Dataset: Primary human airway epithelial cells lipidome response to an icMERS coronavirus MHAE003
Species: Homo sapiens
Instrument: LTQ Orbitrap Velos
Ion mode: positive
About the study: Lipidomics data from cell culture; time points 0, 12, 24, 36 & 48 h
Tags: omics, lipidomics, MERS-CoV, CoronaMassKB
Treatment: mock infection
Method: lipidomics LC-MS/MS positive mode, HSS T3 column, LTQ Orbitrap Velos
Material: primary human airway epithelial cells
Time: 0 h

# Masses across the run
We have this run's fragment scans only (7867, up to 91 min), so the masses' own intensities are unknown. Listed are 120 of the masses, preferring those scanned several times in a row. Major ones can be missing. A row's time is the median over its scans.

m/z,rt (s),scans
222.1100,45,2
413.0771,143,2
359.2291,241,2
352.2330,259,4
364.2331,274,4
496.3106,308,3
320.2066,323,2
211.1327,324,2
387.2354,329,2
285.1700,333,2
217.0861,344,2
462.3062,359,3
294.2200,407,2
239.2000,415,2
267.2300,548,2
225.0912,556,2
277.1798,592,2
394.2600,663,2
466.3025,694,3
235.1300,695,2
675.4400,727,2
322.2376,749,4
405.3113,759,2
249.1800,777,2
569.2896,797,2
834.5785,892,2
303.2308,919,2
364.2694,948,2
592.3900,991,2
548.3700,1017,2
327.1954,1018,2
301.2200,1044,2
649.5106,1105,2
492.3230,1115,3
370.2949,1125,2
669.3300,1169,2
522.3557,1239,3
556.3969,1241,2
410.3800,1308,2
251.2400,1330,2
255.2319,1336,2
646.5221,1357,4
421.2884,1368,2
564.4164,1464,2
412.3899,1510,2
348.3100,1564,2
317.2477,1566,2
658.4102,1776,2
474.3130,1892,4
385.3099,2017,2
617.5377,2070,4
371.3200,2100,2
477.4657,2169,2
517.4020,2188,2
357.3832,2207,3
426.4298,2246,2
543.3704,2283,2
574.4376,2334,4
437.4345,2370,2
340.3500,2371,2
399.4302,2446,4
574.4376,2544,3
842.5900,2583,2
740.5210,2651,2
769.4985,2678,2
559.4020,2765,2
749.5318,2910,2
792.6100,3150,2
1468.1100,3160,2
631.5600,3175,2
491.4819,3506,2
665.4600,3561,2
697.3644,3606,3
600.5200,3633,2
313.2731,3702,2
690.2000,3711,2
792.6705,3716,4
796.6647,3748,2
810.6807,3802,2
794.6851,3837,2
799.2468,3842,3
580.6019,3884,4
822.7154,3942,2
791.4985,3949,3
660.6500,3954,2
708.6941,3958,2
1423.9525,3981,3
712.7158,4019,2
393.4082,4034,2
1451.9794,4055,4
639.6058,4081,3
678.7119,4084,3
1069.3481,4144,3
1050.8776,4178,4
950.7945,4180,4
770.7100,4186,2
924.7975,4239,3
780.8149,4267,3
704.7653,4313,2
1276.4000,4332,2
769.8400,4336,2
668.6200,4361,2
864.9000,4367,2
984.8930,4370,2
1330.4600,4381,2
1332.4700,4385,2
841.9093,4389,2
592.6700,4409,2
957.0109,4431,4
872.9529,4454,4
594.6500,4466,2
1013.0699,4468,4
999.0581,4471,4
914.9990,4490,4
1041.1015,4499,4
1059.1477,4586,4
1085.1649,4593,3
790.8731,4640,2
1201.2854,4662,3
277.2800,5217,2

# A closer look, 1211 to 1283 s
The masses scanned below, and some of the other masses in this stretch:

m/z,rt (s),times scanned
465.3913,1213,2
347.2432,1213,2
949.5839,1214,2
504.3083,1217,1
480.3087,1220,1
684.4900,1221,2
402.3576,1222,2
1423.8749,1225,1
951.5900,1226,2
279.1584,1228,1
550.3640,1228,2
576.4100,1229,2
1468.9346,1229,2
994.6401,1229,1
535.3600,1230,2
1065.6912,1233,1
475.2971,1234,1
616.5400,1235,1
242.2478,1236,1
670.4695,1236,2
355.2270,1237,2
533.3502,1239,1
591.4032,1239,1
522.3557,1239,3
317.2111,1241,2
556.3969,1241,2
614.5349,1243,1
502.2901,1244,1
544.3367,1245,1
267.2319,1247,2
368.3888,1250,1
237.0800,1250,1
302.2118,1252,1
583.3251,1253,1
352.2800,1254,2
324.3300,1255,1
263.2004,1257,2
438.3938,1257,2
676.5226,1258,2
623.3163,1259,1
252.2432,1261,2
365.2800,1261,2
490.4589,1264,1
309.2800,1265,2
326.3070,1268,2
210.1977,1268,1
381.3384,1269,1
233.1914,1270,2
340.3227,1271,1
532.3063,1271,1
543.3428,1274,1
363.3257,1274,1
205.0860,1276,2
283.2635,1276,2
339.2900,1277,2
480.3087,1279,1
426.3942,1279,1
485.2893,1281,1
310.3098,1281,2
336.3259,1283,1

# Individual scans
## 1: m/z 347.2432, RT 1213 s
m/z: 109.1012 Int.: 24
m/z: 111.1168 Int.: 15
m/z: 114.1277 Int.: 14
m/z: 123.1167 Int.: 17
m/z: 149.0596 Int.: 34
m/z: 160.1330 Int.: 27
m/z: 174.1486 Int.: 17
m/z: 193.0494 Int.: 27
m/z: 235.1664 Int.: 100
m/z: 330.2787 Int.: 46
Low-mass fragments fit 123.1167 C9H15+, 114.1277 C7H16N+, 111.1168 C8H15+, 109.1012 C8H13+. No confident formula. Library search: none.

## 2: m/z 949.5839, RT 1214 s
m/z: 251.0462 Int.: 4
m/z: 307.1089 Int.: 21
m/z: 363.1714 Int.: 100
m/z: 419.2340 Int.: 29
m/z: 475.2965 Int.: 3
Best ion formula, uncertain: C56H87O8P2+. Confidence 0.68.

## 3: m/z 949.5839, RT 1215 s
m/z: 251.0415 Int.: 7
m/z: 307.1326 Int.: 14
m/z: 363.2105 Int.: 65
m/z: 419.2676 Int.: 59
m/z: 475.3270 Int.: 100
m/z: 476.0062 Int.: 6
Best ion formula, uncertain: C56H87O8P2+. A better scan would help confirm this. Confidence 0.74.
Assigned peaks: 419.2676 C18H45O6P2+
Possible structures for C28H43O4P [2M+H]+ (probability): bis(2,4-ditert-butylphenyl) hydrogen phosphate, CC(C)(C)c1ccc(OP(=O)(O)Oc2ccc(C(C)(C)C)cc2C(C)(C)C)c(C(C)(C)C)c1: 0.29; bis(2,6-ditert-butylphenyl) hydrogen phosphate, CC(C)(C)c1cccc(C(C)(C)C)c1OP(=O)(O)Oc1c(C(C)(C)C)cccc1C(C)(C)C: 0.03; none of these: 0.68

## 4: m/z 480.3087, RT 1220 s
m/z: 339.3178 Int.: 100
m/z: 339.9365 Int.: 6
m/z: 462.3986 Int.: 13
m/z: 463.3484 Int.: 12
Candidate ion formulas, none certain: C23H47NO7P+, score 0.14. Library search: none.

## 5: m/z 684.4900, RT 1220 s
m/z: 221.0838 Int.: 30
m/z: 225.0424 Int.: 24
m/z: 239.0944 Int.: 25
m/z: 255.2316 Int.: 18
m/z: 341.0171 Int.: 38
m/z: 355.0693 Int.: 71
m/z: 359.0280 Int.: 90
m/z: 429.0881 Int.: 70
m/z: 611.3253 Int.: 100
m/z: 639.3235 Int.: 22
Likely siloxane background ion. Confidence 0.95.

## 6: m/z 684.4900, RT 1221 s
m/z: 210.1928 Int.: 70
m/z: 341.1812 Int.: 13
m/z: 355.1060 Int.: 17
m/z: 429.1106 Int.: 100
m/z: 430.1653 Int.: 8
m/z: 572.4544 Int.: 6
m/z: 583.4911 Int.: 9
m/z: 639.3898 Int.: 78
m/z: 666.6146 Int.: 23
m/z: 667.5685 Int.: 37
Likely siloxane background ion. A better scan would help confirm this. Confidence 0.93.

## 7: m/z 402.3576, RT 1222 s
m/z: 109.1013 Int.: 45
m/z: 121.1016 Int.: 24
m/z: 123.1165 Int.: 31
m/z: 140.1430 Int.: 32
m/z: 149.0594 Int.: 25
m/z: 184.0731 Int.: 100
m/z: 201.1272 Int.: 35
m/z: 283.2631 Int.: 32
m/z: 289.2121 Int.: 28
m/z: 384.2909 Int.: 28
Low-mass fragments fit 140.1430 C9H18N+, 123.1165 C9H15+, 121.1016 C9H13+, 109.1013 C8H13+. No confident formula. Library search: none.

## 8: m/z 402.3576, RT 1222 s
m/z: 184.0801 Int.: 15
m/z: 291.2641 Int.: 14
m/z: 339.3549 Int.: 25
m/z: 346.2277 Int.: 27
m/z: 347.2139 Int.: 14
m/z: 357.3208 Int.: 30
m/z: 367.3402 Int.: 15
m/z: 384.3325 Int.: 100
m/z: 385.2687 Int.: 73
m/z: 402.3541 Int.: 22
Best ion formula, uncertain: C23H48NO4+. A better scan would help confirm this. Much of the strong signal is not assigned to this ion.

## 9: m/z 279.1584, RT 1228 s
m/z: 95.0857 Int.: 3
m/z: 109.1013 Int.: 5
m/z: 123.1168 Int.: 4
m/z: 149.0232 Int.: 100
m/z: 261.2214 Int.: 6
Likely formula C16H22O4 ([M+H]+, ion C16H23O4+). Confidence 0.95. Class: Benzene and substituted derivatives.
Assigned peaks: 109.1013 C8H13+ (C8H10O4 lost); 123.1168 C9H15+ (C7H8O4 lost); 149.0232 C8H5O3+ (C8H18O lost)

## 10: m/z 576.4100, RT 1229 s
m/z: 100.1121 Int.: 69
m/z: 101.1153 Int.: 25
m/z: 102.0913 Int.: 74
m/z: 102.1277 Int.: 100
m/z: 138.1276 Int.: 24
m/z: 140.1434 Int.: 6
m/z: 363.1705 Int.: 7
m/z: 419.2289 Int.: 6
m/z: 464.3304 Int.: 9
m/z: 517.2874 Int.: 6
Low-mass fragments fit 140.1434 C9H18N+, 138.1276 C9H16N+, 102.1277 C6H16N+, 100.1121 C6H14N+. No confident formula. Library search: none.

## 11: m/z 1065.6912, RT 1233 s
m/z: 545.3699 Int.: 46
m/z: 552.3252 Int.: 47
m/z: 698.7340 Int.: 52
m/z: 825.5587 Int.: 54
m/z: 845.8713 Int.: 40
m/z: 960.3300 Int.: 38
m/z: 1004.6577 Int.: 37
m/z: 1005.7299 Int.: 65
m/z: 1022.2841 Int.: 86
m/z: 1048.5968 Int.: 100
Best ion formula, uncertain: C52H104N2NaO14P2+. This ion alone may not settle the call. Much of the strong signal is not assigned to this ion.

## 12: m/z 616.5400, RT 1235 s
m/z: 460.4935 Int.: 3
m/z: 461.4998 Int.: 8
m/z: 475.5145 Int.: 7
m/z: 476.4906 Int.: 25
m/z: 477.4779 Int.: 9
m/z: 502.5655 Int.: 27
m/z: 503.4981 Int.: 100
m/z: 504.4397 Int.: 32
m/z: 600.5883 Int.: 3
Likely inorganic or metal-containing ion. A better scan would help confirm this. Confidence 0.78.

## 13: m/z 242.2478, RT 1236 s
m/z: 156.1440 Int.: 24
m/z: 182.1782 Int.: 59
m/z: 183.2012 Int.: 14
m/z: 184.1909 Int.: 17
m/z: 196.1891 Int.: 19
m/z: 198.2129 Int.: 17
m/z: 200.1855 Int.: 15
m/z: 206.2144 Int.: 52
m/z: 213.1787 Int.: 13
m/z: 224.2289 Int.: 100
Best ion formula, uncertain: C15H32NO+. A better scan would help confirm this. Much of the strong signal is not assigned to this ion.

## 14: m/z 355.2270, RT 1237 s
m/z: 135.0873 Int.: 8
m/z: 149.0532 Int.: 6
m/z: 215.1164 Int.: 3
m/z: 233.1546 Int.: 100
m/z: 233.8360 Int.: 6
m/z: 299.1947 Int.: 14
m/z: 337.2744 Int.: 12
Likely formula C23H30O3 ([M+H]+, ion C23H31O3+). A better scan would help confirm this. Confidence 0.91.
Assigned peaks: 233.1546 C15H21O2+ (C8H10O lost)

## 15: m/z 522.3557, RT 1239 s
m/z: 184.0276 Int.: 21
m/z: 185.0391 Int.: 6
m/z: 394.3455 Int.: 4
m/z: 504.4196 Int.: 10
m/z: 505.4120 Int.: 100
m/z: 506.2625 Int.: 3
Ion formula C26H53NO7P+; adduct and structure open. A better scan would help confirm this. Much of the strong signal is not assigned to this ion.

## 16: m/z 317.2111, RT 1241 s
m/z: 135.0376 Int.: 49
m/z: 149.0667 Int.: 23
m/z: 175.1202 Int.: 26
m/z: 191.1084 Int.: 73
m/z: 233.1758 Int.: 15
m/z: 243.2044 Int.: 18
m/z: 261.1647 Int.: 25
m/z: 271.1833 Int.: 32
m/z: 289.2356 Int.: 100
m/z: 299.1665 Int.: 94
Best ion formula, uncertain: C20H29O3+. Much of the strong signal is not assigned to this ion.

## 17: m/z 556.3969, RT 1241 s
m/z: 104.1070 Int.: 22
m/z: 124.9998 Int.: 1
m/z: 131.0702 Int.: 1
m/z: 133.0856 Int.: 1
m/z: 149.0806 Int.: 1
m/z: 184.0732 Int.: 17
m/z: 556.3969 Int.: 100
Low-mass fragments fit 104.1070 C5H14NO+. Often a marker: 104.1070 (choline); isomers are possible. Candidate ion formulas, none certain: C27H59NO8P+, score 0.26. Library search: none.

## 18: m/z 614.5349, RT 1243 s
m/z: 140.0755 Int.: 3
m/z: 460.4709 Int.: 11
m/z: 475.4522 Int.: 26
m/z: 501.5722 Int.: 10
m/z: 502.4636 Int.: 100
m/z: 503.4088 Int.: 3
Likely inorganic or metal-containing ion. A better scan would help confirm this. Confidence 0.73.

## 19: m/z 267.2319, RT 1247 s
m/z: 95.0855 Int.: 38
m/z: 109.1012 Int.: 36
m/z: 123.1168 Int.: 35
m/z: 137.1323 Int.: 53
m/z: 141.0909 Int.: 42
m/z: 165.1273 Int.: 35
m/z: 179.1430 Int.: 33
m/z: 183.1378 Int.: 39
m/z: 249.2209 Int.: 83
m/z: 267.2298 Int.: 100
Likely formula C17H30O2 ([M+H]+, ion C17H31O2+). Confidence 0.75.
Assigned peaks: 95.0855 C7H11+ (C10H20O2 lost); 109.1012 C8H13+ (C9H18O2 lost); 123.1168 C9H15+ (C8H16O2 lost); 137.1323 C10H17+ (C7H14O2 lost); 141.0909 C8H13O2+ (C9H18 lost); 165.1273 C11H17O+ (C6H14O lost); 179.1430 C12H19O+ (C5H12O lost); 183.1378 C11H19O2+ (C6H12 lost); 249.2209 C17H29O+ (H2O lost); 267.2298 C17H31O2+ (precursor)
Possible structures for C17H30O2 [M+H]+ (probability): 4-dodecyl-2-methyl-2H-furan-5-one, CCCCCCCCCCCCC1=CC(C)OC1=O: 0.22; Capensifuranone, CCCC(C)CC(C)CC(C)C1OC(=O)C(C)=C1C: 0.07; 2-heptyl-4-hexyl-2H-furan-5-one, CCCCCCCC1C=C(CCCCCC)C(=O)O1: 0.06; none of these: 0.65

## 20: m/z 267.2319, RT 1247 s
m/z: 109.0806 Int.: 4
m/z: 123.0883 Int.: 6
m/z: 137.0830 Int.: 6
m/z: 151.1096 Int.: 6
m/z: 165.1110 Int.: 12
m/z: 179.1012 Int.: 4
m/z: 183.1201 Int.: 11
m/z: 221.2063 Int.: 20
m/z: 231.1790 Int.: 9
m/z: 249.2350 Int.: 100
Ion formula C17H31O2+; adduct and structure open. A better scan would help confirm this. Much of the strong signal is not assigned to this ion.

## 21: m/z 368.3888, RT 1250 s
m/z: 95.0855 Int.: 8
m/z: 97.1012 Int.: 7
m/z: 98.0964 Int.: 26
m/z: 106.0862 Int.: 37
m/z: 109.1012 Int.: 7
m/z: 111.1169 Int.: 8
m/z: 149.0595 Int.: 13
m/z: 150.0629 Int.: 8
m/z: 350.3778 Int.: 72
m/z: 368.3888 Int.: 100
Precursor loses H2O to 350.3778. Low-mass fragments fit 111.1169 C8H15+, 109.1012 C8H13+, 106.0862 C4H12NO2+, 98.0964 C6H12N+, 97.1012 C7H13+, 95.0855 C7H11+. No confident formula. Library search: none.

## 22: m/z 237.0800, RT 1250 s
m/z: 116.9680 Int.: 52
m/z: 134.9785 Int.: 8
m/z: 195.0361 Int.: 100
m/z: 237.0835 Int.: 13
Likely inorganic or metal-containing ion. Confidence 0.93.

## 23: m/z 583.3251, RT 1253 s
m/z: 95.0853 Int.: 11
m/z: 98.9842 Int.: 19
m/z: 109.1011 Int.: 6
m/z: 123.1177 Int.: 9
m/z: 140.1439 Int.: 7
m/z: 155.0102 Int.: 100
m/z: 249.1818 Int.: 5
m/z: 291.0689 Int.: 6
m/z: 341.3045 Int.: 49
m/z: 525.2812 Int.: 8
Probably LPI 18:0, C27H53O12P, as [M+H-H2O]+. Confidence 0.76.
Assigned peaks: 95.0853 C7H11+; 98.9842 H4O4P+; 109.1011 C8H13+; 123.1177 C9H15+; 155.0102 C3H8O5P+; 341.3045 C21H41O3+; 525.2812 C24H46O10P+ (C3H6O lost)

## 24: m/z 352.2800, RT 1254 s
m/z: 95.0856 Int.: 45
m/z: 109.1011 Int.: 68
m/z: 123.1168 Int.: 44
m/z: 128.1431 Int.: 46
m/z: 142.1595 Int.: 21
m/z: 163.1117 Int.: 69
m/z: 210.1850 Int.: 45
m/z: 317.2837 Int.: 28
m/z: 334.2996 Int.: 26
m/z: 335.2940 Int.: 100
Low-mass fragments fit 142.1595 C9H20N+, 128.1431 C8H18N+, 123.1168 C9H15+, 109.1011 C8H13+, 95.0856 C7H11+. No confident formula. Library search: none.

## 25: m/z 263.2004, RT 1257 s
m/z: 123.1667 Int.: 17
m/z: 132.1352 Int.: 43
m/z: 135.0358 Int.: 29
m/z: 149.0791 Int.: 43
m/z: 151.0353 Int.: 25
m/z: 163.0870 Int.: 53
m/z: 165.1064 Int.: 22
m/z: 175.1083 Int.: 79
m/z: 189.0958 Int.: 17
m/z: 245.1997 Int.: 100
Ion formula C17H27O2+; adduct and structure open. A better scan would help confirm this. Much of the strong signal is not assigned to this ion.

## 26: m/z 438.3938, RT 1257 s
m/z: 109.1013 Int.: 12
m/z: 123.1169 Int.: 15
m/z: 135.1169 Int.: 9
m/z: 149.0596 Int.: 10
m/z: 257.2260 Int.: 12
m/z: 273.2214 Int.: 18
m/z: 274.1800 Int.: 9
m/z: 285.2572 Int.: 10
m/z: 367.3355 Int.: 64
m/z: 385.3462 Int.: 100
Likely formula C27H48O3 ([M+NH4]+, ion C27H52NO3+). Confidence 0.79.
Assigned peaks: 109.1013 C8H13+; 123.1169 C9H15+; 135.1169 C10H15+; 149.0596 C9H9O2+; 367.3355 C27H43+; 385.3462 C27H45O+ (2 H2O + NH3 lost)
Possible structures for C27H48O3 [M+NH4]+ (probability): Cholestane-3,5,6-triol, CC(C)CCCC(C)C1CCC2C3CC(O)C4(O)CC(O)CCC4(C)C3CCC12C: 0.07; 5beta-Cholestane-3beta,7alpha,25-triol, CC(CCCC(C)(C)O)C1CCC2C3C(O)CC4CC(O)CCC4(C)C3CCC12C: 0.04; 5beta-cholestane-3alpha,7alpha,12alpha-triol, CC(C)CCCC(C)C1CCC2C3C(O)CC4CC(O)CCC4(C)C3CC(O)C12C: 0.04; none of these: 0.85

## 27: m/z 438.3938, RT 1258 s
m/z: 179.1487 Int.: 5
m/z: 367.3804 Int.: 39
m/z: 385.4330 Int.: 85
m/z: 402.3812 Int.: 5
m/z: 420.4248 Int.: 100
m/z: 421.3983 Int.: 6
Ion formula C27H52NO3+; adduct and structure open. A better scan would help confirm this. Much of the strong signal is not assigned to this ion.

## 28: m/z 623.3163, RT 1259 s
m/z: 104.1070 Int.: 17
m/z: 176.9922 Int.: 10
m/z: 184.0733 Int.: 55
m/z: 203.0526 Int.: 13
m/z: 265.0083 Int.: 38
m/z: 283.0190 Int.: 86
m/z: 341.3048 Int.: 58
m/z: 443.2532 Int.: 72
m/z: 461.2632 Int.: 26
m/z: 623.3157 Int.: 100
Precursor loses C6H10O5 to 461.2632, C6H12O6 to 443.2532. Low-mass fragments fit 104.1070 C5H14NO+. Often a marker: 104.1070 (choline); isomers are possible. No confident formula. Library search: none.

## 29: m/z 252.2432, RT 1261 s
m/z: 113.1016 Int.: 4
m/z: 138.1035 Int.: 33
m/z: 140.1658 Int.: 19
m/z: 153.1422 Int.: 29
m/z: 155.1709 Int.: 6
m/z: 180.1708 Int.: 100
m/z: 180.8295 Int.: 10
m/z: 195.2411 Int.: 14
Ion formula C15H30N3+; adduct and structure open. A better scan would help confirm this. Much of the strong signal is not assigned to this ion.

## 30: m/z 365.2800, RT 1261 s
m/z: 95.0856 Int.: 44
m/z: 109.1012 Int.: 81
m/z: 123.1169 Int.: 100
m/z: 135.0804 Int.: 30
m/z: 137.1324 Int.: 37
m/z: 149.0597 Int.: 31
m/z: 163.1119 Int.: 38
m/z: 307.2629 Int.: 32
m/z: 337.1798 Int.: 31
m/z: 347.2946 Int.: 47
Low-mass fragments fit 137.1324 C10H17+, 123.1169 C9H15+, 109.1012 C8H13+, 95.0856 C7H11+. No confident formula. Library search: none.

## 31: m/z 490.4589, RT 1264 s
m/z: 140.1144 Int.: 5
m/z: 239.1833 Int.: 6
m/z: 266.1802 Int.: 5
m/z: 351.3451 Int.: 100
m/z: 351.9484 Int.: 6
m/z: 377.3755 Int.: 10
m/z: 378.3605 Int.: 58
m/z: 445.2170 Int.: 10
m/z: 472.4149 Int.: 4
Best ion formula, uncertain: C28H56N7+. A better scan would help confirm this.

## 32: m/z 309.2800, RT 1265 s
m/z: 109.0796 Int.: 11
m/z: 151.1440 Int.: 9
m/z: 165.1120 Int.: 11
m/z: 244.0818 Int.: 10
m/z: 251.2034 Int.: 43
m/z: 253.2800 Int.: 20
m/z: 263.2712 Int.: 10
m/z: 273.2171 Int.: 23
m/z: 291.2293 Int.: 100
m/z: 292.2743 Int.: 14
Ion formula C20H37O2+; adduct and structure open. A better scan would help confirm this. Much of the strong signal is not assigned to this ion.

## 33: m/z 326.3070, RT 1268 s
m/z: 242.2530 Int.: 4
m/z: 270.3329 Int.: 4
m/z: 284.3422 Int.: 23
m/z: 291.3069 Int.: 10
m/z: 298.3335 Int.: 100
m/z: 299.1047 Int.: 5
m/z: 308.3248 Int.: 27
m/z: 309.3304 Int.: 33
Best ion formula, uncertain: C20H40NO2+. Much of the strong signal is not assigned to this ion.

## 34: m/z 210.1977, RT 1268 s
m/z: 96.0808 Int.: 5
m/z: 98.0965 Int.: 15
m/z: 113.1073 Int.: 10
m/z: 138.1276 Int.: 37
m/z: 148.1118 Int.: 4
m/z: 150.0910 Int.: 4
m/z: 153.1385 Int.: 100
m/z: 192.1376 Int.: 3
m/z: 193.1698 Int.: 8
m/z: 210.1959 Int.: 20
Likely formula C12H23N3 ([M+H]+, ion C12H24N3+). Confidence 0.85.
Assigned peaks: 96.0808 C6H10N+ (C6H14N2 lost); 98.0965 C6H12N+ (C6H12N2 lost); 113.1073 C6H13N2+ (C6H11N lost); 138.1276 C9H16N+ (C3H8N2 lost); 153.1385 C9H17N2+ (C3H7N lost); 193.1698 C12H21N2+ (NH3 lost); 210.1959 C12H24N3+ (precursor)

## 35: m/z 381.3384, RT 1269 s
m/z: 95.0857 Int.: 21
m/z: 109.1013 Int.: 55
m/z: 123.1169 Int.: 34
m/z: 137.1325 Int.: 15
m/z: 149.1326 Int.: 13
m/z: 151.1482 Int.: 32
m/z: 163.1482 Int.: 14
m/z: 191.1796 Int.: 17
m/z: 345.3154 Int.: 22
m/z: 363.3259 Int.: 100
Likely formula C24H44O3 ([M+H]+, ion C24H45O3+). Confidence 0.81.
Assigned peaks: 95.0857 C7H11+; 109.1013 C8H13+; 123.1169 C9H15+; 137.1325 C10H17+; 149.1326 C11H17+; 151.1482 C11H19+; 163.1482 C12H19+; 191.1796 C14H23+ (C10H22O3 lost); 345.3154 C24H41O+ (2 H2O lost); 363.3259 C24H43O2+ (H2O lost)

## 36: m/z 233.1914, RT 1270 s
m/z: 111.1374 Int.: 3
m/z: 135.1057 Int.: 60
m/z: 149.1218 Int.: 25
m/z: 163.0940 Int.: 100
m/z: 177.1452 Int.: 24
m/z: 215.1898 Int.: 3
Ion formula C16H25O+; adduct and structure open. A better scan would help confirm this. Much of the strong signal is not assigned to this ion.

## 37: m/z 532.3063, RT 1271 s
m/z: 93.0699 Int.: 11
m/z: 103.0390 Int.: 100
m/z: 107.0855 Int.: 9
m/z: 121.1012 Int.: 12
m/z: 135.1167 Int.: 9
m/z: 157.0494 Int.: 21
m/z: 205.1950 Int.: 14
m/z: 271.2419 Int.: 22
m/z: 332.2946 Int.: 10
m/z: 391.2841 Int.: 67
Likely formula C26H46NO8P ([M+H]+, ion C26H47NO8P+). Confidence 0.83. Class: Glycerophospholipids.
Assigned peaks: 93.0699 C7H9+; 103.0390 C4H7O3+; 107.0855 C8H11+; 121.1012 C9H13+; 135.1167 C10H15+; 157.0494 C7H9O4+; 205.1950 C15H25+; 271.2419 C20H31+; 332.2946 C22H38NO+; 391.2841 C24H39O4+ (C2H8NO4P lost)

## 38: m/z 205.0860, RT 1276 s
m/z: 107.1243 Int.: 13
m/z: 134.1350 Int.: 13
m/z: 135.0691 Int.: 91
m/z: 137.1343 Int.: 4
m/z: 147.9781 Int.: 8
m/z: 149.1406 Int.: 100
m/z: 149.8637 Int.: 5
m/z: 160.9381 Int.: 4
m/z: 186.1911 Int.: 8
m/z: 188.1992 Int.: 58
Ion formula C12H13O3+; adduct and structure open. A better scan would help confirm this. Much of the strong signal is not assigned to this ion.

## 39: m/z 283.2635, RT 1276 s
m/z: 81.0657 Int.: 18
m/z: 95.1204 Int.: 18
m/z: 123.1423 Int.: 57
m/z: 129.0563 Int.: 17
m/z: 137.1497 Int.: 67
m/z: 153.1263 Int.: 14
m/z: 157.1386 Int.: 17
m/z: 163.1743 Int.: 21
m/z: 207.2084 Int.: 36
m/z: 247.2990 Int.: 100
Best ion formula, uncertain: C18H35O2+. Much of the strong signal is not assigned to this ion.

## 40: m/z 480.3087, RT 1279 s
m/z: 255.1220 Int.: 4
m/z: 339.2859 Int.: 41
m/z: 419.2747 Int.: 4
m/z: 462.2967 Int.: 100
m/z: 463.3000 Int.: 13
lysophosphatidylethanolamine; LPE 18:1; C23H46NO7P; [M+H]+.
Assigned peaks: 462.2967 C23H45NO6P+ (H2O lost)

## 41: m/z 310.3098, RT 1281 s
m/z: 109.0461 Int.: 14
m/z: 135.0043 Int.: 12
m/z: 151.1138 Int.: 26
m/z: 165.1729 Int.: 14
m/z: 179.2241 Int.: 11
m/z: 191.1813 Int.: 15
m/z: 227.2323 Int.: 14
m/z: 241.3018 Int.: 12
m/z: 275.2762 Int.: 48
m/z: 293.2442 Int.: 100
Best ion formula, uncertain: C20H40NO+. Much of the strong signal is not assigned to this ion.

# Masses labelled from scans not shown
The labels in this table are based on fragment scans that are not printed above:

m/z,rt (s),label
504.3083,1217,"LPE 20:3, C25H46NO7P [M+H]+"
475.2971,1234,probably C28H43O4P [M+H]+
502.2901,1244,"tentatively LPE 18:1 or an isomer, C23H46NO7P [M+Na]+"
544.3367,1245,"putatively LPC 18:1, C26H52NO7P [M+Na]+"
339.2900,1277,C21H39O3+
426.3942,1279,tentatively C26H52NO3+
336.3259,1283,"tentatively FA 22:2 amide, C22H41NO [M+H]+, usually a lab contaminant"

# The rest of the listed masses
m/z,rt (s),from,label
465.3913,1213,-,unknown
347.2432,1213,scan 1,unknown
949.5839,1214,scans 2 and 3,tentatively C56H87O8P2+
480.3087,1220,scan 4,unknown
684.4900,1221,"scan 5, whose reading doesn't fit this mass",unknown
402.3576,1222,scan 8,tentatively C23H48NO4+ (the spectrum may be mixed)
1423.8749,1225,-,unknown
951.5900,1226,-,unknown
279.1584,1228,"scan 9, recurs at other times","probably C16H22O4 [M+H]+ (perhaps background, or a peak's tail)"
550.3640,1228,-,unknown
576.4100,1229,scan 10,unknown
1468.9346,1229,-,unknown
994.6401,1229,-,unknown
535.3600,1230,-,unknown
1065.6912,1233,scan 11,tentatively C52H104N2NaO14P2+ (the spectrum may be mixed)
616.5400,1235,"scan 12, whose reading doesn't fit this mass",unknown
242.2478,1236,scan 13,tentatively C15H32NO+ (the spectrum may be mixed)
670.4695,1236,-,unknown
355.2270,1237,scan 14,probably C23H30O3 [M+H]+
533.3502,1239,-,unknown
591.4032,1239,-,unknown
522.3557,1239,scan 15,probably C26H53NO7P+ (the spectrum may be mixed)
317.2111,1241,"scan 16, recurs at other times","tentatively C20H29O3+ (the spectrum may be mixed) (perhaps background, or a peak's tail)"
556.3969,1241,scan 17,unknown
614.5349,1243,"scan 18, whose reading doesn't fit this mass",unknown
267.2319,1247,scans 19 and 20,probably C17H30O2 [M+H]+
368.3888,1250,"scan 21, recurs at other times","unknown (perhaps background, or a peak's tail)"
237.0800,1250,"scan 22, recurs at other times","probably an inorganic or metal-containing ion (perhaps background, or a peak's tail)"
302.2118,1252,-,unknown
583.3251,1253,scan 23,"likely LPI 18:0, C27H53O12P [M+H-H2O]+"
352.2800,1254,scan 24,unknown
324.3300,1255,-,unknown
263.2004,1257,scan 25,probably C17H27O2+ (the spectrum may be mixed)
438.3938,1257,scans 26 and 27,probably C27H48O3 [M+NH4]+
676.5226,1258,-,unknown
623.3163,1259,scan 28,unknown
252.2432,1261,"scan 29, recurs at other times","probably C15H30N3+ (the spectrum may be mixed) (perhaps background, or a peak's tail)"
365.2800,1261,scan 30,unknown
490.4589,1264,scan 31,tentatively C28H56N7+
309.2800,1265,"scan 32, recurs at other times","probably C20H37O2+ (the spectrum may be mixed) (perhaps background, or a peak's tail)"
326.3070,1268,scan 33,tentatively C20H40NO2+ (the spectrum may be mixed)
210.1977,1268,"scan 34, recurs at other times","probably C12H23N3 [M+H]+ (perhaps background, or a peak's tail)"
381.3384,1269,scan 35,probably C24H44O3 [M+H]+
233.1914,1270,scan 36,probably C16H25O+ (the spectrum may be mixed)
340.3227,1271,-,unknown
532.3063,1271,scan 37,probably C26H46NO8P [M+H]+
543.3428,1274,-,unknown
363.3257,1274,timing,probably [M+H-H2O]+ of the molecule that gives 381.3384 (C24H44O3)
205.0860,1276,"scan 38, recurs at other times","probably C12H13O3+ (the spectrum may be mixed) (perhaps background, or a peak's tail)"
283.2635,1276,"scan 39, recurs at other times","tentatively C18H35O2+ (the spectrum may be mixed) (perhaps background, or a peak's tail)"
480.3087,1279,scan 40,"LPE 18:1, C23H46NO7P [M+H]+"
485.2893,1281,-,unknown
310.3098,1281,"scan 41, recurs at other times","tentatively C20H40NO+ (the spectrum may be mixed) (perhaps background, or a peak's tail)"

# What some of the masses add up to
- At 1269 s, 2 masses probably come from one molecule, C24H44O3: 381.3384 [M+H]+ and 363.3257 [M+H-H2O]+.